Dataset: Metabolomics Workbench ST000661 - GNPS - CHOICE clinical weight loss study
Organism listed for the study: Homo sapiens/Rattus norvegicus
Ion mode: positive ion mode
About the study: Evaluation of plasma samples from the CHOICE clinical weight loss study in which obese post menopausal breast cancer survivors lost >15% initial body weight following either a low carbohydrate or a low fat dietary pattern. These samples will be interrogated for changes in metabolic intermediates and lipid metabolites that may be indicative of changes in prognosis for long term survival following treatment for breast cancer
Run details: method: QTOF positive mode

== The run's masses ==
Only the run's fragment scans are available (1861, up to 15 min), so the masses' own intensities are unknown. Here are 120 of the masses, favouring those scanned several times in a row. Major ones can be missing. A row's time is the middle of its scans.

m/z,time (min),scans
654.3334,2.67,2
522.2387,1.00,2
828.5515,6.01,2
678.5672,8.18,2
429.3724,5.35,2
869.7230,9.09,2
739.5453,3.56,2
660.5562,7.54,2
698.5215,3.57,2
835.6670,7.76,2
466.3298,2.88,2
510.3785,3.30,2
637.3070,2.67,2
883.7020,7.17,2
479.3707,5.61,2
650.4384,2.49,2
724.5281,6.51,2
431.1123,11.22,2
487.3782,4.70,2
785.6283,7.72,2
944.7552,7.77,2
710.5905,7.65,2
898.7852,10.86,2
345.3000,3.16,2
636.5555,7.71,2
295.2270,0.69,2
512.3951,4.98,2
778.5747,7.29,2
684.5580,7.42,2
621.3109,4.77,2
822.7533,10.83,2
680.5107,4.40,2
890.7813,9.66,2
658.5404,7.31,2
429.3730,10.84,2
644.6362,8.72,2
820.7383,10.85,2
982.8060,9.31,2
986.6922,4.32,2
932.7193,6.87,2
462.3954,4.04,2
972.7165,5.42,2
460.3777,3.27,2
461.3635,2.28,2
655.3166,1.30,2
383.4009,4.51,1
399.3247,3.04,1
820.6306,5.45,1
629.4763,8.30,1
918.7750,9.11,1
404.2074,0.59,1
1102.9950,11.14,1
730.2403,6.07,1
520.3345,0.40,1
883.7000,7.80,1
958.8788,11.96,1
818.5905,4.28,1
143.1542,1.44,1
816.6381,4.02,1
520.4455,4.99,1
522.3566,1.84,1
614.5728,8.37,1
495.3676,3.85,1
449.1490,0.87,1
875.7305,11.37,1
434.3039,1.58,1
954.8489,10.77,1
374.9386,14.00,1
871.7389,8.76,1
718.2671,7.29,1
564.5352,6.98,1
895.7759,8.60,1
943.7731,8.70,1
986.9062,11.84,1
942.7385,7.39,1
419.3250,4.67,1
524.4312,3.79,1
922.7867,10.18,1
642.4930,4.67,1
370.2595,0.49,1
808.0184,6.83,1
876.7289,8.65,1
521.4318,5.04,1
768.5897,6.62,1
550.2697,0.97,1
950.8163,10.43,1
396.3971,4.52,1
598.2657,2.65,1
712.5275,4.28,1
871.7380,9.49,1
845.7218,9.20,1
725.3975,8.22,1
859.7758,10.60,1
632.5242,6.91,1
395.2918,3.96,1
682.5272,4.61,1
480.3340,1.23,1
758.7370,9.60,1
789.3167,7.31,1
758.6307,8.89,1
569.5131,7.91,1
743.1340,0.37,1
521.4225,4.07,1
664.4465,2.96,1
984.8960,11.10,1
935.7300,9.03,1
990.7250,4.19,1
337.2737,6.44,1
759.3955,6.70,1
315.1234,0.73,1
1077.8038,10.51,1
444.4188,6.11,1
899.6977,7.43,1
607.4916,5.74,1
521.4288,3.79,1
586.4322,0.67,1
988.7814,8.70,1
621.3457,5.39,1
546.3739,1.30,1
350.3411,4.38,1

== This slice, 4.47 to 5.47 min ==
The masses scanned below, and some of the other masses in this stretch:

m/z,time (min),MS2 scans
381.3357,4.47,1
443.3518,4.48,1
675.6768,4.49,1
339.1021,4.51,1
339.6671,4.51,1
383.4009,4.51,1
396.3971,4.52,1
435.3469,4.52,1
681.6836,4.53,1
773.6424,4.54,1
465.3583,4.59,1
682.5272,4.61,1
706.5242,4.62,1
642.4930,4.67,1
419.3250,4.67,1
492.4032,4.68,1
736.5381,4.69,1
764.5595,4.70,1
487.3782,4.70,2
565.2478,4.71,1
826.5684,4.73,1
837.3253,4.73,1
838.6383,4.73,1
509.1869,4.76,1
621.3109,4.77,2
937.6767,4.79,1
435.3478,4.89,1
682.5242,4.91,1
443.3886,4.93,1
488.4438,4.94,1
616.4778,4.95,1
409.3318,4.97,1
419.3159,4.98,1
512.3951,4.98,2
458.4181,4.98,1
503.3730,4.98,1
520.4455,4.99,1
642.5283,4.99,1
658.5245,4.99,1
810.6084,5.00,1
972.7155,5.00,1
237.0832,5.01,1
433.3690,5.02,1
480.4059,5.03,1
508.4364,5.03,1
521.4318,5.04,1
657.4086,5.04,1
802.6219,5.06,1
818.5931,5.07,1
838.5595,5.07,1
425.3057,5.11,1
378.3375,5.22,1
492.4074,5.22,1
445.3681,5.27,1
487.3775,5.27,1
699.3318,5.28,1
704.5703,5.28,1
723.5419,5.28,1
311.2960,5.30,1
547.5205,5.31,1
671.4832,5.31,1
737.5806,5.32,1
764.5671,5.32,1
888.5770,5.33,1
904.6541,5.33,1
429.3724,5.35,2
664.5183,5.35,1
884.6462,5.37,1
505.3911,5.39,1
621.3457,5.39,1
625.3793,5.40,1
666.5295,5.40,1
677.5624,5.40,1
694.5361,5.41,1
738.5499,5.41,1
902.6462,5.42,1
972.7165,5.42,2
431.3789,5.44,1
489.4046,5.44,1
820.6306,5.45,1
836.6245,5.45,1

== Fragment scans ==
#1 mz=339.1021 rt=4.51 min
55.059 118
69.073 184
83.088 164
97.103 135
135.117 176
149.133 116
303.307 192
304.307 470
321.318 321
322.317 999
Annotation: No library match. No confident formula. Small ions: 149.133 C11H17+, 135.117 C10H15+.

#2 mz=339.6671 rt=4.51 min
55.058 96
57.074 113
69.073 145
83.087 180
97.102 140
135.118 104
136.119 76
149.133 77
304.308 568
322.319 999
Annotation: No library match. No confident formula. Small ions: 135.118 C10H15+.

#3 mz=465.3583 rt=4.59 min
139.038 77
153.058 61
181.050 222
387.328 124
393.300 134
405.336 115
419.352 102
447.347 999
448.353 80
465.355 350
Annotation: Ion C28H49O5+; neutral C28H48O5, RDBE 5; structure open.
Peak assignments: 465.355: C28H49O5+ (precursor) | 447.347: C28H47O4+ (loss of H2O) | 419.352: C27H47O3+ (loss of CH2O2) | 405.336: C26H45O3+ (loss of C2H4O2) | 393.300: C24H41O4+ (loss of C4H8O) | 387.328: C26H43O2+ (loss of C2H6O3) | 181.050: C9H9O4+ | 139.038: C7H7O3+

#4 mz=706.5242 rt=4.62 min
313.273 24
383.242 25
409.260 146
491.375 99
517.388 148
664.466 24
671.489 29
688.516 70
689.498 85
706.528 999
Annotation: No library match. No confident formula. Neutral losses: NH3 to 689.498, H2O to 688.516, H2O + NH3 to 671.489.

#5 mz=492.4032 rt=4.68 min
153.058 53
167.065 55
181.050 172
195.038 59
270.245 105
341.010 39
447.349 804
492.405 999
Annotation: The ion is C28H55NNaO4+. This ion alone may not settle the call.

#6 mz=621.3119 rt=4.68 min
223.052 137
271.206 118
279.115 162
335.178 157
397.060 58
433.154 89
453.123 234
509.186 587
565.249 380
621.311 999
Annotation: C33H51O7P2+; most likely C33H50O7P2 as [M+H]+. No structure assigned. Estimated probability 0.96.
Peak assignments: 621.311: C33H51O7P2+ (precursor) | 565.249: C29H43O7P2+ (loss of C4H8) | 509.186: C25H35O7P2+ (loss of C8H16) | 453.123: C21H27O7P2+ (loss of C12H24) | 433.154: C19H31O7P2+ (loss of C14H20) | 397.060: C17H19O7P2+ | 335.178: C19H28O3P+ | 279.115: C15H20O3P+ | 271.206: C19H27O+ | 223.052: C11H12O3P+

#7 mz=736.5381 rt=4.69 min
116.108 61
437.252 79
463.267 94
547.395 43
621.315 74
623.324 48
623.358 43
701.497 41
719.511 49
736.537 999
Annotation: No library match. No confident formula. Neutral losses: NH3 to 719.511.

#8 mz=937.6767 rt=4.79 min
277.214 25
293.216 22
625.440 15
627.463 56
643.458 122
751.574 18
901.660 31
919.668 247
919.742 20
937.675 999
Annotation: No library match. No confident formula. Neutral losses: H2O to 919.668, 2 H2O to 901.660.

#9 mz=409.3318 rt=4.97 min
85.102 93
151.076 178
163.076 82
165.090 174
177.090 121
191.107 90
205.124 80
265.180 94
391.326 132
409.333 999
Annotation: Best ion formula, uncertain: C25H45O4+. A better scan would help confirm this.

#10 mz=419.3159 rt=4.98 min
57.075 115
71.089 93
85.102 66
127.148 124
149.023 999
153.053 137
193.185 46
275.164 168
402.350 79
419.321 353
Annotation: C26H43O4+; most likely C26H42O4 as [M+H]+. No structure assigned. A better scan would help confirm this. Estimated probability 0.81.
Peak assignments: 419.321: C26H43O4+ (precursor) | 275.164: C17H23O3+ (loss of C9H20O) | 149.023: C8H5O3+ | 127.148: C9H19+
Chance of each structure for C26H42O4 [M+H]+: 0.12 Diisononyl phthalate, CC(C)CCCCCCOC(=O)c1ccccc1C(=O)OCCCCCCC(C)C | 0.07 bis(3,4,4-trimethylhexyl) benzene-1,2-dicarboxylate, CCC(C)(C)C(C)CCOC(=O)c1ccccc1C(=O)OCCC(C)C(C)(C)CC | 0.07 Dinonyl phthalate, CCCCCCCCCOC(=O)c1ccccc1C(=O)OCCCCCCCCC | 0.06 bis(4,6-dimethylheptyl) benzene-1,2-dicarboxylate, CC(C)CC(C)CCCOC(=O)c1ccccc1C(=O)OCCCC(C)CC(C)C | 0.06 Octyl decyl phthalate, CCCCCCCCCCOC(=O)c1ccccc1C(=O)OCCCCCCCC | 0.62 something else

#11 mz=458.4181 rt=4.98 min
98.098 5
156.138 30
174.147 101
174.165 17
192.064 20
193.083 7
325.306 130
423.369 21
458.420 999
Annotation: Best ion formula, uncertain: C27H56NO4+. A better scan would help confirm this.

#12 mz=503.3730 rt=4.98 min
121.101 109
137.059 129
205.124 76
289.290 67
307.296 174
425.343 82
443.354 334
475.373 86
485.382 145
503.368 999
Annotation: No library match. No confident formula. Neutral losses: C2H4O2 to 443.354. Small ions: 121.101 C9H13+.

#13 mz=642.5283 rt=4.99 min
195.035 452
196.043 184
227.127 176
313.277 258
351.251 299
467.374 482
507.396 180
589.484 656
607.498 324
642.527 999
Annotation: The ion is C37H72NO7+. Estimated probability 0.90.
Peak assignments: 642.527: C37H72NO7+ (precursor) | 589.484: C37H65O5+ (loss of 2 H2O + NH3) | 467.374: C28H51O5+ (loss of C9H21NO2) | 351.251: C21H35O4+ | 313.277: C22H35N+• | 227.127: C12H19O4+

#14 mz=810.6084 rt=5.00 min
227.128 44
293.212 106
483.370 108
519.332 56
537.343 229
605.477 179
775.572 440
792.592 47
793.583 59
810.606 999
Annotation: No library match. No confident formula. Neutral losses: NH3 to 793.583, H2O + NH3 to 775.572.

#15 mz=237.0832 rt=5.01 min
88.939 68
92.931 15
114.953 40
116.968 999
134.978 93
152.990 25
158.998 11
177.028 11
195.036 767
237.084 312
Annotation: Reads as inorganic or metal-containing ion. Estimated probability 0.93.

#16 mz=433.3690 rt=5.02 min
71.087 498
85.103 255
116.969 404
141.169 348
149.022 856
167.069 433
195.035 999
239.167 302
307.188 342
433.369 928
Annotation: Best ion formula, uncertain: C28H49O3+. A better scan would help confirm this.

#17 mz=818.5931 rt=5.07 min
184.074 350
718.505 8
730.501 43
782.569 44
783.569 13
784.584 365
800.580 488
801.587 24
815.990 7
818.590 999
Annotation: A weak lead: PC 36:2;O2, C44H84NO10P, [M+H]+. Estimated probability 0.56.
Peak assignments: 818.590: C44H85NO10P+ (precursor) | 800.580: C44H83NO9P+ (loss of H2O) | 782.569: C44H81NO8P+ (loss of 2 H2O) | 730.501: C39H73NO9P+ (loss of C5H12O) | 184.074: C5H15NO4P+

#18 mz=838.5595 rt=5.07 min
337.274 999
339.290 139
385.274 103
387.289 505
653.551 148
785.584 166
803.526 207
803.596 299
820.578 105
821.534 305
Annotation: Best ion formula, uncertain: C46H81NO10P+. This ion alone may not settle the call. Estimated probability 0.79.
Peak assignments: 821.534: C46H78O10P+ (loss of NH3) | 803.526: C46H76O9P+ (loss of H2O + NH3) | 387.289: C25H39O3+ | 339.290: C21H39O3+ | 337.274: C21H37O3+

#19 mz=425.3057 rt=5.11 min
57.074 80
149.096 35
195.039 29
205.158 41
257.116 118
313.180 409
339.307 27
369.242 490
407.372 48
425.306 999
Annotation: Best ion formula, uncertain: C28H41O3+. Estimated probability 0.72.
Peak assignments: 425.306: C28H41O3+ (precursor) | 369.242: C24H33O3+ (loss of C4H8) | 339.307: C25H39+ (loss of C3H2O3) | 313.180: C20H25O3+ (loss of C8H16) | 205.158: C14H21O+ | 149.096: C10H13O+

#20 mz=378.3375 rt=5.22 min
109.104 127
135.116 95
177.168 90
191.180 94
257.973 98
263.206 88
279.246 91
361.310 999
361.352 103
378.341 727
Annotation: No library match. Tentative formulas, best first: C24H44NO2+, score 0.77. The first would be C24H43NO2 as [M+H]+. If C24H44NO2+: assigned product ions: 361.310 C24H41O2+, 191.180 C14H23+, 135.116 C10H15+.

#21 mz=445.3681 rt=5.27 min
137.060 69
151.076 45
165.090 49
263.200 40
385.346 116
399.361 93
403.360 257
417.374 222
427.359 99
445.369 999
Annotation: The ion is C29H49O3+. Estimated probability 0.97.
Peak assignments: 445.369: C29H49O3+ (precursor) | 427.359: C29H47O2+ (loss of H2O) | 417.374: C28H49O2+ (loss of CO) | 403.360: C27H47O2+ (loss of C2H2O) | 399.361: C28H47O+ (loss of CH2O2) | 385.346: C27H45O+ (loss of C2H4O2) | 263.200: C17H27O2+ (loss of C12H22O) | 151.076: C9H11O2+ | 137.060: C8H9O2+

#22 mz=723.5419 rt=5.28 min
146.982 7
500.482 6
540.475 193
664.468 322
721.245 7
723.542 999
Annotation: A weak lead: SM 34:2;O2, C39H77N2O6P, [M+Na]+. Estimated probability 0.55.
Peak assignments: 723.542: C39H77N2NaO6P+ (precursor) | 664.468: C36H68NNaO6P+ (loss of C3H9N) | 540.475: C34H63NNaO2+ (loss of C5H14NO4P)

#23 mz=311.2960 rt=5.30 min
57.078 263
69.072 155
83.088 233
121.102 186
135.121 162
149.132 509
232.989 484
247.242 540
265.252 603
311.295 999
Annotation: A weak lead: FA 18:1 ethyl ester, C20H38O2, [M+H]+. Estimated probability 0.70.
Peak assignments: 311.295: C20H39O2+ (precursor) | 265.252: C18H33O+ (loss of C2H6O) | 247.242: C18H31+ | 149.132: C11H17+ | 121.102: C9H13+

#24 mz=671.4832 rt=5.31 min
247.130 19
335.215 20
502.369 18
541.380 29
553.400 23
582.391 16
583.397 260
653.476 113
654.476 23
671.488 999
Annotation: Best ion formula, uncertain: C39H68NaO7+. Estimated probability 0.65.
Peak assignments: 671.488: C39H68NaO7+ (precursor) | 653.476: C39H66NaO6+ (loss of H2O) | 583.397: C34H56NaO6+ (loss of C5H12O) | 247.130: C13H20NaO3+

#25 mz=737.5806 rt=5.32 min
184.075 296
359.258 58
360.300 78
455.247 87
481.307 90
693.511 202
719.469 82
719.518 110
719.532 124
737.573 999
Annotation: Probably PC 31:0, C39H78NO8P, as [M+NH4]+.

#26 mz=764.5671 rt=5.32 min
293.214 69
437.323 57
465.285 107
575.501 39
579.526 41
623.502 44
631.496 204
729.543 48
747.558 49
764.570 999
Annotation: Best ion formula, uncertain: C41H80N3NaO6P+. This ion alone may not settle the call.

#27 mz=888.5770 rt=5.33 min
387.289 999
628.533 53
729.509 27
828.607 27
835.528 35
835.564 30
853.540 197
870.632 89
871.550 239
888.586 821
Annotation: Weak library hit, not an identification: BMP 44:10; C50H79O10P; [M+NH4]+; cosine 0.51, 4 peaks. No confident formula. Neutral losses: NH3 to 871.550, H2O + NH3 to 853.540.

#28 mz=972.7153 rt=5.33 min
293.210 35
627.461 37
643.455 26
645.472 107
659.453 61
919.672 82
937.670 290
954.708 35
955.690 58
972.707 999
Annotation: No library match. No confident formula. Neutral losses: NH3 to 955.690, H2O to 954.708.

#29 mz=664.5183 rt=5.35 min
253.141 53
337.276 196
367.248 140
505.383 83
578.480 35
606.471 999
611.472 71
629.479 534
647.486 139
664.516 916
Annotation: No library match. Tentative formulas, best first: C39H70NO7+, score 0.11.

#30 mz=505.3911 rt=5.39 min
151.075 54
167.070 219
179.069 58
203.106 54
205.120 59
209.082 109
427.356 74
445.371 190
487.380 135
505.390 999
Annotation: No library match. No confident formula. Neutral losses: H2O to 487.380, C2H4O2 to 445.371.

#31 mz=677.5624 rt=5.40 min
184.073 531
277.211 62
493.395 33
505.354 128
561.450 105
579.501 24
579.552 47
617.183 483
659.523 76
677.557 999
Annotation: SM 32:0;O2, C37H77N2O6P, [M+H]+; sphingomyelin by its class-specific fragments.
Peak assignments: 677.557: C37H78N2O6P+ (precursor) | 184.073: C5H15NO4P+

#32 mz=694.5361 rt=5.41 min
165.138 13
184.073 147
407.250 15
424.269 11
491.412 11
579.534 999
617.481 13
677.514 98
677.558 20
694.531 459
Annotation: Best ion formula, uncertain: C37H77NO8P+.

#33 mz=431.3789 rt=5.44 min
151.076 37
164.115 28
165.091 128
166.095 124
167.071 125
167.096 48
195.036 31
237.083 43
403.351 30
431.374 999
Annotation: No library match. No confident formula.

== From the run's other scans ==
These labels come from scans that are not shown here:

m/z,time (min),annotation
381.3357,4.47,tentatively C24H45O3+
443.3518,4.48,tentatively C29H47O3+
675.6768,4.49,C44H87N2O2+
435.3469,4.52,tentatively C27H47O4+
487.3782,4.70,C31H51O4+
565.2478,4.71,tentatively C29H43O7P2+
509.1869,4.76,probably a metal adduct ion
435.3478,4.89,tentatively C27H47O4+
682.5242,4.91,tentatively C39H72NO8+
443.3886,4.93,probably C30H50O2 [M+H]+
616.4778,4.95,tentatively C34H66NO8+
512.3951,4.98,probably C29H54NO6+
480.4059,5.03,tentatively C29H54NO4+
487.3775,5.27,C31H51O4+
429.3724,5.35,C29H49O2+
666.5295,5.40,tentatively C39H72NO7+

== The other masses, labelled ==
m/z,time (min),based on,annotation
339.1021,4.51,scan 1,no label
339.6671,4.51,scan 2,no label
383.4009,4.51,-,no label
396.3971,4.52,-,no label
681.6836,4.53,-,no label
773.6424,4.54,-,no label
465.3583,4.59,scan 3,C28H49O5+
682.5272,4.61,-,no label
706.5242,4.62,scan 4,no label
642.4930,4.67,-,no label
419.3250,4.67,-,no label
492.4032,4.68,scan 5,probably C28H55NNaO4+
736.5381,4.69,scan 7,no label
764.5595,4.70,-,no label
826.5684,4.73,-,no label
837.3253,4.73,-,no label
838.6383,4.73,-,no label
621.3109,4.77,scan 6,probably C33H50O7P2 [M+H]+
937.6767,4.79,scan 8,no label
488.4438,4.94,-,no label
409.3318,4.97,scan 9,tentatively C25H45O4+
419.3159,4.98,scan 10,probably C26H42O4 [M+H]+
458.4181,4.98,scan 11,tentatively C27H56NO4+
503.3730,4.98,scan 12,no label
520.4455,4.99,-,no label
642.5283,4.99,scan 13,C37H72NO7+
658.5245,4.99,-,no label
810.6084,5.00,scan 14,no label
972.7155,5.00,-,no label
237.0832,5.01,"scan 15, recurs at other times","probably an inorganic or metal-containing ion (perhaps background, or a peak's tail)"
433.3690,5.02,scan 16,tentatively C28H49O3+
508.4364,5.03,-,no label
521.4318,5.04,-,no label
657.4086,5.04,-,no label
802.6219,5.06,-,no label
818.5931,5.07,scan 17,"tentatively PC 36:2;O2, C44H84NO10P [M+H]+"
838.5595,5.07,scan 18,tentatively C46H81NO10P+
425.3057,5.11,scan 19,tentatively C28H41O3+
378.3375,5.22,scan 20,no label
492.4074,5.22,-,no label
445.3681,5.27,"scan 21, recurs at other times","C29H49O3+ (perhaps background, or a peak's tail)"
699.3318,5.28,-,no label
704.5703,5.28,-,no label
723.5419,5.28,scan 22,"tentatively SM 34:2;O2, C39H77N2O6P [M+Na]+"
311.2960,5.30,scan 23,"tentatively FA 18:1 ethyl ester, C20H38O2 [M+H]+"
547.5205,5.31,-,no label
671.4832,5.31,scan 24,tentatively C39H68NaO7+
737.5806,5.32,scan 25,"likely PC 31:0, C39H78NO8P [M+NH4]+"
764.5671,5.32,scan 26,tentatively C41H80N3NaO6P+
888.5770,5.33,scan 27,no label
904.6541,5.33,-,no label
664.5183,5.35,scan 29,no label
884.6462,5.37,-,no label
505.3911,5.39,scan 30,no label
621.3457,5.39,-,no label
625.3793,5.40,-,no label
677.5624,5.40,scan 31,"SM 32:0;O2, C37H77N2O6P [M+H]+"
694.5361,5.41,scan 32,tentatively C37H77NO8P+
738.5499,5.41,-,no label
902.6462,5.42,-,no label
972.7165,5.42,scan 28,no label
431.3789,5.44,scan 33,no label
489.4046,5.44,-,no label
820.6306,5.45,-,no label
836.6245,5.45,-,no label